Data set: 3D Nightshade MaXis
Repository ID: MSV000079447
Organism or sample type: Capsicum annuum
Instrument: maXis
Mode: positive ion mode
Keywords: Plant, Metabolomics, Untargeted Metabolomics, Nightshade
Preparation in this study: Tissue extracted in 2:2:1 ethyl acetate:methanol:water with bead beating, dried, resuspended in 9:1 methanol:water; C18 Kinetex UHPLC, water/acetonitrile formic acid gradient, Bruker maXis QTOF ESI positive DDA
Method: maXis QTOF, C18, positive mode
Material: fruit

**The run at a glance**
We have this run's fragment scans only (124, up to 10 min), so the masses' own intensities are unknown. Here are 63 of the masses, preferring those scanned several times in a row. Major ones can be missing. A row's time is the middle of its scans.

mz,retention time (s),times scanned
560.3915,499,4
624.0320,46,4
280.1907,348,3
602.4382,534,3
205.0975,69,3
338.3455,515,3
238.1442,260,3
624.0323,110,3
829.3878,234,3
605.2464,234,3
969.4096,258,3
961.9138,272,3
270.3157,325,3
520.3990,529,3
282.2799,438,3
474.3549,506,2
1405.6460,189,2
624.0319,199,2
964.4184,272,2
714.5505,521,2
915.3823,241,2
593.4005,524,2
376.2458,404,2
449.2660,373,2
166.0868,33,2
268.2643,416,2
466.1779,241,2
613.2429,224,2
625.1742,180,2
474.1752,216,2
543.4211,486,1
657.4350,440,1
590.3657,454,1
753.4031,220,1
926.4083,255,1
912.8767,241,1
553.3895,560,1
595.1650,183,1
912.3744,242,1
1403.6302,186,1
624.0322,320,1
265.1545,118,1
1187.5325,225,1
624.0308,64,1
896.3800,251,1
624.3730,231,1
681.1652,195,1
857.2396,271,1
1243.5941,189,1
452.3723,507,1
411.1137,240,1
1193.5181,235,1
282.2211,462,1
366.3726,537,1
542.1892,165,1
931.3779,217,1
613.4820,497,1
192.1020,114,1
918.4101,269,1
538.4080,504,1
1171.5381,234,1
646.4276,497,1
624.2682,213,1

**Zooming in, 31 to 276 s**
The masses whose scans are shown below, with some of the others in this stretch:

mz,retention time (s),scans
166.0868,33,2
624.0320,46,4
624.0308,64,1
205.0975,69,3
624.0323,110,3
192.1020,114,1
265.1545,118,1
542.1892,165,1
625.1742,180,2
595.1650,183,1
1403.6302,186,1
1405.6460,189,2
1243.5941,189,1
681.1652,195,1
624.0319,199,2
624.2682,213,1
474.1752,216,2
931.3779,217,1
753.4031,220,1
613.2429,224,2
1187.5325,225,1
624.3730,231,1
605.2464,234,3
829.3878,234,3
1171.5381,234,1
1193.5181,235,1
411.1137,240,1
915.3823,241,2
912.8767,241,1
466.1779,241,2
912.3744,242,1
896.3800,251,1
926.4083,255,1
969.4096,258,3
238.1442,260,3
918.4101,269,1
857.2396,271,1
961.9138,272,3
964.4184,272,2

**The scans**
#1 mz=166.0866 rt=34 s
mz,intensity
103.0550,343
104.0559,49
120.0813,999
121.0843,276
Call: Phenylalanine, NC(Cc1ccccc1)C(=O)O; C9H11NO2, [M+H]+. No standard was run. Estimated probability 0.93. Likely class: Carboxylic acids and derivatives.
Candidates for C9H11NO2 [M+H]+, with the chance of each:
- Phenylalanine, NC(Cc1ccccc1)C(=O)O: 93%
- other: 7%
Fragment ions:
- m/z 120.0813 C8H10N+ phenylalanine immonium
- m/z 103.0550 C8H7+

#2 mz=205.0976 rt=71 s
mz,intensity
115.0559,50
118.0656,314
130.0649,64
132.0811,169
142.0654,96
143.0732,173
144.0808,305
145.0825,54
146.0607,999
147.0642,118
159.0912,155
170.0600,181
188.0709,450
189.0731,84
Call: [M+H]+ of Tryptophan (C11H12N2O2); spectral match. NC(Cc1c[nH]c2ccccc12)C(=O)O. Belongs to Organoheterocyclic compounds / Indoles and derivatives.
Fragment ions:
- m/z 188.0709 C11H10NO2+
- m/z 170.0600 C11H8NO+
- m/z 159.0912 C10H11N2+ tryptophan immonium
- m/z 146.0607 C9H8NO+
- m/z 144.0808 C10H10N+
- m/z 142.0654 C10H8N+
- m/z 132.0811 C9H10N+
- m/z 130.0649 C9H8N+ indolylmethyl (quinolinium)
- m/z 118.0656 C8H8N+

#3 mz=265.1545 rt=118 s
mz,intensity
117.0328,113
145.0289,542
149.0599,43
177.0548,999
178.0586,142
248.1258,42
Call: C14H20N2O3, seen as [M+H]+. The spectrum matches Feruloylputrescine, COc1cc(C=CC(=O)NCCCCN)ccc1O (MSI level 2). Compound class: Phenylpropanoids and polyketides > Cinnamic acids and derivatives.
Fragment ions:
- m/z 177.0548 C10H9O3+ feruloyl acylium
- m/z 149.0599 C9H9O2+
- m/z 145.0289 C9H5O2+
- m/z 117.0328 C8H5O+

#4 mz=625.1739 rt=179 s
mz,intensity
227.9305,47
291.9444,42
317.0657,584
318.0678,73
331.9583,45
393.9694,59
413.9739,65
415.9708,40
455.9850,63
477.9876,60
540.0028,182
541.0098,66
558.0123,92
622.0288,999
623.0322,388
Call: The ion is C28H33O16+. Some main peaks are unassigned, so the spectrum may be mixed.

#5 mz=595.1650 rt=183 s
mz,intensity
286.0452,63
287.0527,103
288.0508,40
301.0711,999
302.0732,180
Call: The ion is C27H31O15+. Estimated probability 1.00. Likely class: Flavonoids.
Candidates, with the chance of each:
- Peonidin 3-O-sambubioside, COc1cc(-c2[o+]c3cc(O)cc(O)c3cc2OC2OC(CO)C(O)C(O)C2OC2OCC(O)C(O)C2O)ccc1O as [M]+: 11%
- 3'-Methoxyapiin, COc1cc(-c2cc(=O)c3c(O)cc(OC4OC(CO)C(O)C(O)C4OC4OCC(O)(CO)C4O)cc3o2)ccc1O as [M+H]+: 5%
- COc1cc(-c2cc(=O)c3c(O)cc(OC4OC(CO)C(O)C(O)C4OC4OCC(O)C(O)C4O)cc3o2)ccc1O as [M+H]+: 4%
- other: 80%
Fragment ions:
- m/z 301.0711 C16H13O6+
- m/z 287.0527 C15H11O6+

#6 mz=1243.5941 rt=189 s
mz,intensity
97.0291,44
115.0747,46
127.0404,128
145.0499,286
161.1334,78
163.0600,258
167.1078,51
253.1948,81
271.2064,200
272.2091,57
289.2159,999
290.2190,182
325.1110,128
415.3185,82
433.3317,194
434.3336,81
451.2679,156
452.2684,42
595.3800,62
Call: Tentatively CC1CCC2(OC1)OC1CC3C4CCC5CC(OC6OC(CO)C(O)C(OC7OC(CO)C(OC8OC(CO)C(O)C(OC9OC(CO)C(O)C(O)C9O)C8OC8OC(CO)C(O)C(O)C8O)C(O)C7O)C6O)C(O)CC5(C)C4CCC3(C)C1C2C or a related isomer (C57H94O29, [M+H]+). Estimated probability 0.52. Likely class: Steroids and steroid derivatives.
Fragment ions:
- m/z 451.2679 C25H39O7+
- m/z 433.3317 C27H45O4+
- m/z 415.3185 C27H43O3+
- m/z 325.1110 C12H21O10+
- m/z 289.2159 C19H29O2+
- m/z 271.2064 C19H27O+
- m/z 253.1948 C19H25+
- m/z 167.1078 C10H15O2+
- m/z 163.0600 C6H11O5+
- m/z 161.1334 C12H17+
- m/z 145.0499 C6H9O4+
- m/z 115.0747 C6H11O2+
- m/z 97.0291 C5H5O2+

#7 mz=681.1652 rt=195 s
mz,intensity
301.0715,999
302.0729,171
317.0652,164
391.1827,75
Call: Tentatively Chrysoeriol 7-O-(6''-malonyl-apiosyl-glucoside), COc1cc(-c2cc(=O)c3c(O)cc(OC4OC(COC(=O)CC(=O)O)C(O)C(O)C4OC4OCC(O)(CO)C4O)cc3o2)ccc1O or a related isomer (C30H32O18, [M+H]+). Estimated probability 0.51. Likely class: Flavonoids.
Fragment ions:
- m/z 317.0652 C16H13O7+
- m/z 301.0715 C16H13O6+

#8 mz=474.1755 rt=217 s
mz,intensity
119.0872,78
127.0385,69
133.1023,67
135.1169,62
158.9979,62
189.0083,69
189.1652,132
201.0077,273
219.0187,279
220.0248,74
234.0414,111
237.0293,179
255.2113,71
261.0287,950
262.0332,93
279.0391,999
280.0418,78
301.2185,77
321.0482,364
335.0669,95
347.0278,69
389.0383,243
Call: Low-mass fragments fit 135.1169 C10H15+, 133.1023 C10H13+.

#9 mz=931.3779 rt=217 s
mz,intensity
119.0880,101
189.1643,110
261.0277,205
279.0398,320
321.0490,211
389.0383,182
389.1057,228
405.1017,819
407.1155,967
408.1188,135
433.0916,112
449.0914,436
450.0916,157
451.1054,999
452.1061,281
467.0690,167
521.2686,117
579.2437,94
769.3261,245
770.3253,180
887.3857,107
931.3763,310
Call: Best ion formula, uncertain: C41H64NaO22+. Estimated probability 0.69.
Fragment ions:
- m/z 931.3763 C41H64NaO22+ precursor
- m/z 887.3857 C40H64NaO20+
- m/z 521.2686 C26H42NaO9+
- m/z 189.1643 C14H21+

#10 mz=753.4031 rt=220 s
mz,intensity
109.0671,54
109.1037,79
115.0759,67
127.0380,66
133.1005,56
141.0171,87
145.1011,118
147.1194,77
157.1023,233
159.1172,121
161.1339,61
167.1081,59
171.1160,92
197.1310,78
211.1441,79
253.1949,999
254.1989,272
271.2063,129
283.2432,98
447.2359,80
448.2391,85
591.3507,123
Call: C39H61O14+; most likely C39H60O14 as [M+H]+. No structure assigned. Estimated probability 0.79. Likely class: Steroids and steroid derivatives.
Fragment ions:
- m/z 591.3507 C33H51O9+
- m/z 447.2359 C25H35O7+
- m/z 283.2432 C21H31+
- m/z 271.2063 C19H27O+
- m/z 253.1949 C19H25+
- m/z 197.1310 C15H17+
- m/z 171.1160 C13H15+
- m/z 159.1172 C12H15+
- m/z 157.1023 C12H13+
- m/z 145.1011 C11H13+
- m/z 141.0171 C6H5O4+
- m/z 133.1005 C10H13+
- m/z 127.0380 C6H7O3+
- m/z 115.0759 C6H11O2+

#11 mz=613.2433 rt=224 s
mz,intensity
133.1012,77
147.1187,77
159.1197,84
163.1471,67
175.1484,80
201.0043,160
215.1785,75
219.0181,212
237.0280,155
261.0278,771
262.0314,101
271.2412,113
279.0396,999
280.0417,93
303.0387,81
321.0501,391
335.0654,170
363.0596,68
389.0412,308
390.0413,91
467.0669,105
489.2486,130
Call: Low-mass fragments fit 133.1012 C10H13+.

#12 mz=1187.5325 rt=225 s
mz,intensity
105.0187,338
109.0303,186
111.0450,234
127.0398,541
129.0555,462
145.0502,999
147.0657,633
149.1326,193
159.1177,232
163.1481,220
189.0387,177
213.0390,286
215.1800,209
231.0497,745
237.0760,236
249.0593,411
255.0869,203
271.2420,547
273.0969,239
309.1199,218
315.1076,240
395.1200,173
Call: Low-mass fragments fit 163.1481 C12H19+, 159.1177 C12H15+, 149.1326 C11H17+, 111.0450 C6H7O2+, 105.0187 C3H5O4+.

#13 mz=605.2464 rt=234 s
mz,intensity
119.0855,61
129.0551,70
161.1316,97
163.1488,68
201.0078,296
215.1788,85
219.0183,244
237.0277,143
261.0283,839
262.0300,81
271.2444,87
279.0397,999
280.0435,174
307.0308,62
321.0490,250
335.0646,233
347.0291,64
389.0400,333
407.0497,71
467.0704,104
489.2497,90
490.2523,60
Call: Low-mass fragments fit 163.1488 C12H19+, 119.0855 C9H11+.

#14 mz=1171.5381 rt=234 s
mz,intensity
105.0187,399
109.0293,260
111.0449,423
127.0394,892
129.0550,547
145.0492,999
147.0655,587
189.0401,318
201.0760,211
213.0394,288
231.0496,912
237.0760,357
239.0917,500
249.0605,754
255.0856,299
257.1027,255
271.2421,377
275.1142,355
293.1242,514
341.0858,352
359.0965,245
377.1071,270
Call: The ion is C53H87O28+. Estimated probability 0.91. Likely class: Prenol lipids.
Fragment ions:
- m/z 377.1071 C15H21O11+
- m/z 359.0965 C15H19O10+
- m/z 341.0858 C15H17O9+
- m/z 293.1242 C12H21O8+
- m/z 275.1142 C12H19O7+
- m/z 271.2421 C20H31+
- m/z 257.1027 C12H17O6+
- m/z 255.0856 C12H15O6+
- m/z 249.0605 C9H13O8+
- m/z 239.0917 C12H15O5+
- m/z 237.0760 C12H13O5+
- m/z 231.0496 C9H11O7+
- m/z 213.0394 C9H9O6+
- m/z 201.0760 C9H13O5+
- m/z 189.0401 C7H9O6+
- m/z 147.0655 C6H11O4+
- m/z 145.0492 C6H9O4+
- m/z 129.0550 C6H9O3+
- m/z 127.0394 C6H7O3+
- m/z 111.0449 C6H7O2+
- m/z 109.0293 C6H5O2+
- m/z 105.0187 C3H5O4+

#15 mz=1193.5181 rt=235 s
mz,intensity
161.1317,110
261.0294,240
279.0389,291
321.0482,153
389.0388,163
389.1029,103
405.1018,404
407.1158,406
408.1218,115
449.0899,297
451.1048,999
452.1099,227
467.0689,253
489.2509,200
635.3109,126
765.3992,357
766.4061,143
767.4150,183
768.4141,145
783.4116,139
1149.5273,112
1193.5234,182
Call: C53H86NaO28+; most likely C53H86O28 as [M+Na]+. No structure assigned. Estimated probability 0.77. Likely class: Prenol lipids. Another ion of the same compound would help confirm this.
Fragment ions:
- m/z 1193.5234 C53H86NaO28+ precursor
- m/z 1149.5273 C52H86NaO26+
- m/z 161.1317 C12H17+

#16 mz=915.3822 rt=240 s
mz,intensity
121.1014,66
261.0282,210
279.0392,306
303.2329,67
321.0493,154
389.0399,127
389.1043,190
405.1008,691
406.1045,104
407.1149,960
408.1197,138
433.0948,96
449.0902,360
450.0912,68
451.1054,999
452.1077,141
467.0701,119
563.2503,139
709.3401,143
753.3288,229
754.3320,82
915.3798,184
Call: Losses from the precursor: C6H10O5 to 753.3288. Low-mass fragments fit 121.1014 C9H13+.

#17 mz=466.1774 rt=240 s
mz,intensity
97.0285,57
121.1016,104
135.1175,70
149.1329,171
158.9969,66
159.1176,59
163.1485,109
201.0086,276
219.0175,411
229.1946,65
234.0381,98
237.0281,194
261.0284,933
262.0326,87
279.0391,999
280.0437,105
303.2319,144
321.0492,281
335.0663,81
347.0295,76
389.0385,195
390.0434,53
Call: Low-mass fragments fit 163.1485 C12H19+, 159.1176 C12H15+, 149.1329 C11H17+, 135.1175 C10H15+, 121.1016 C9H13+.

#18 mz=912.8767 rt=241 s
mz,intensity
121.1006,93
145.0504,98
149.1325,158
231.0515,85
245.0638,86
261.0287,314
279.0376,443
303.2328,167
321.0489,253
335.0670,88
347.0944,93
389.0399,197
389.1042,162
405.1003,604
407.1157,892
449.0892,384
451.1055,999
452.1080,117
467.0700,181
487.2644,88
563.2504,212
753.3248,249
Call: Low-mass fragments fit 149.1325 C11H17+.

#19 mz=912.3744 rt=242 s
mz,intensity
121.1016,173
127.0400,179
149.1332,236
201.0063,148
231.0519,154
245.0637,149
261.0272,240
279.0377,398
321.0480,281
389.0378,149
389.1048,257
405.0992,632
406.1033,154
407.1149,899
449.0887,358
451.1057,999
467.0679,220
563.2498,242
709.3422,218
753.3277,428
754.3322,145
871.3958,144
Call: Low-mass fragments fit 149.1332 C11H17+, 121.1016 C9H13+.

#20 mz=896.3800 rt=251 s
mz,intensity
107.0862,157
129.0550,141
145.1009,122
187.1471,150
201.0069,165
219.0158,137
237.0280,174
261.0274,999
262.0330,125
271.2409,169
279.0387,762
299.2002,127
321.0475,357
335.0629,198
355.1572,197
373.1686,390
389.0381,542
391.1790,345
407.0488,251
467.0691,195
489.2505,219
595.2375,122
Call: Low-mass fragments fit 145.1009 C11H13+, 107.0862 C8H11+.

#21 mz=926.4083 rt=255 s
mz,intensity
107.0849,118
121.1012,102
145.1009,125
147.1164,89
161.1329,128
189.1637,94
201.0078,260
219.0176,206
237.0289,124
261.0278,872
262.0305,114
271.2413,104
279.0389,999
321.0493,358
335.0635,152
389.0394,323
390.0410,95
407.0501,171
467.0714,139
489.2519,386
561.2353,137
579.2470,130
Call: Low-mass fragments fit 161.1329 C12H17+, 147.1164 C11H15+, 145.1009 C11H13+, 121.1012 C9H13+.

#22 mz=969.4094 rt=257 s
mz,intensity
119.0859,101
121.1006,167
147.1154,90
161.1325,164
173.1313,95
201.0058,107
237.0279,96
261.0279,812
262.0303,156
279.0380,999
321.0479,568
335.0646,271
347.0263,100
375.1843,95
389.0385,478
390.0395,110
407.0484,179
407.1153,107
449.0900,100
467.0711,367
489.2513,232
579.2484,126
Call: Low-mass fragments fit 161.1325 C12H17+, 119.0859 C9H11+.

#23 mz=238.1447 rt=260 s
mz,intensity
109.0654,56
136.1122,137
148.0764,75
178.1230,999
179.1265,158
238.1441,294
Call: C13H20NO3+; most likely C13H19NO3 as [M+H]+. No structure assigned. Estimated probability 0.86.
Fragment ions:
- m/z 238.1441 C13H20NO3+ precursor
- m/z 178.1230 C11H16NO+
- m/z 148.0764 C9H10NO+
- m/z 136.1122 C9H14N+
- m/z 109.0654 C7H9O+

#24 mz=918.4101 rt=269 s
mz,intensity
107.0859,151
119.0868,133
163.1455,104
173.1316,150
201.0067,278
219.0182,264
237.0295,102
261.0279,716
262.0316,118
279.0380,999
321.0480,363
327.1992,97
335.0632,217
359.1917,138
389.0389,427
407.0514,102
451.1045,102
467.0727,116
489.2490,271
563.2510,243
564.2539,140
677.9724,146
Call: Low-mass fragments fit 107.0859 C8H11+.

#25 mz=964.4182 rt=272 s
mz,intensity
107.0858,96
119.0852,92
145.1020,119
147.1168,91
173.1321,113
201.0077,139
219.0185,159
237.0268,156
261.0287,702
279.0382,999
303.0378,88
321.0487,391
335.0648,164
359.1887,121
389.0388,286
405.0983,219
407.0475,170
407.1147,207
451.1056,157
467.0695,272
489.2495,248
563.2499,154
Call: Low-mass fragments fit 147.1168 C11H15+, 145.1020 C11H13+, 119.0852 C9H11+, 107.0858 C8H11+.

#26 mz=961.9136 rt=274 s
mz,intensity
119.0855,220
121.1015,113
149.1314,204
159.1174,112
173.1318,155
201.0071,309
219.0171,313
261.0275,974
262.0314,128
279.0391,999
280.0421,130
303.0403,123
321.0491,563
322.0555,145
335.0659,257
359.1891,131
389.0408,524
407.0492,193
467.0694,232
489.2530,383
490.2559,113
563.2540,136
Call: Low-mass fragments fit 159.1174 C12H15+, 121.1015 C9H13+, 119.0855 C9H11+.

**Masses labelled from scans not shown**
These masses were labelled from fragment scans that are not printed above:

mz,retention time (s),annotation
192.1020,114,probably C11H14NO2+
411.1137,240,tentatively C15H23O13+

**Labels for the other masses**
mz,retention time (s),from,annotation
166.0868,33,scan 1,"Phenylalanine, C9H11NO2 [M+H]+"
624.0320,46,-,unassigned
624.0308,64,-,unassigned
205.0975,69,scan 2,"putatively Tryptophan, C11H12N2O2 [M+H]+"
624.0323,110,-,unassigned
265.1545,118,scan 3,"putatively Feruloylputrescine, C14H20N2O3 [M+H]+"
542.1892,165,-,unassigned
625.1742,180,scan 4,probably C28H33O16+ (the spectrum may be mixed)
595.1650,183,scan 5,C27H31O15+
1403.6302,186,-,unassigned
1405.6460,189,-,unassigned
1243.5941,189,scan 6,"tentatively CC1CCC2(OC1)OC1CC3C4CCC5CC(OC6OC(CO)C(O)C(OC7OC(CO)C(OC8OC(CO)C(O)C(OC9OC(CO)C(O)C(O)C9O)C8OC8OC(CO)C(O)C(O)C8O)C(O)C7O)C6O)C(O)CC5(C)C4CCC3(C)C1C2C or an isomer, C57H94O29 [M+H]+"
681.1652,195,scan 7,"tentatively Chrysoeriol 7-O-(6''-malonyl-apiosyl-glucoside) or an isomer, C30H32O18 [M+H]+"
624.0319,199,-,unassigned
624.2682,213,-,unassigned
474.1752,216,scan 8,unassigned
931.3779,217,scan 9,tentatively C41H64NaO22+
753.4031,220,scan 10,probably C39H60O14 [M+H]+
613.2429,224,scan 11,unassigned
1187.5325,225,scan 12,unassigned
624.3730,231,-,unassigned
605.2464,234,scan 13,unassigned
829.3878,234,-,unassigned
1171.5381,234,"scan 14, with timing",probably [M+H]+ of the molecule that gives 1193.5181 (C53H86O28)
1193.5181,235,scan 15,probably C53H86O28 [M+Na]+
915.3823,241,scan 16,unassigned
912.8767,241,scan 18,unassigned
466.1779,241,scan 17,unassigned
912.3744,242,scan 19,unassigned
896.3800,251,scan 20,unassigned
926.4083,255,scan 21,unassigned
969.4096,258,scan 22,unassigned
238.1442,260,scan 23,probably C13H19NO3 [M+H]+
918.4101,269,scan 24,unassigned
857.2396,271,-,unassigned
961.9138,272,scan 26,unassigned
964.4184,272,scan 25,unassigned

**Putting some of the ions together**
- At 235 s, 2 masses probably come from one molecule, C53H86O28: 1193.5181 [M+Na]+ and 1171.5381 [M+H]+.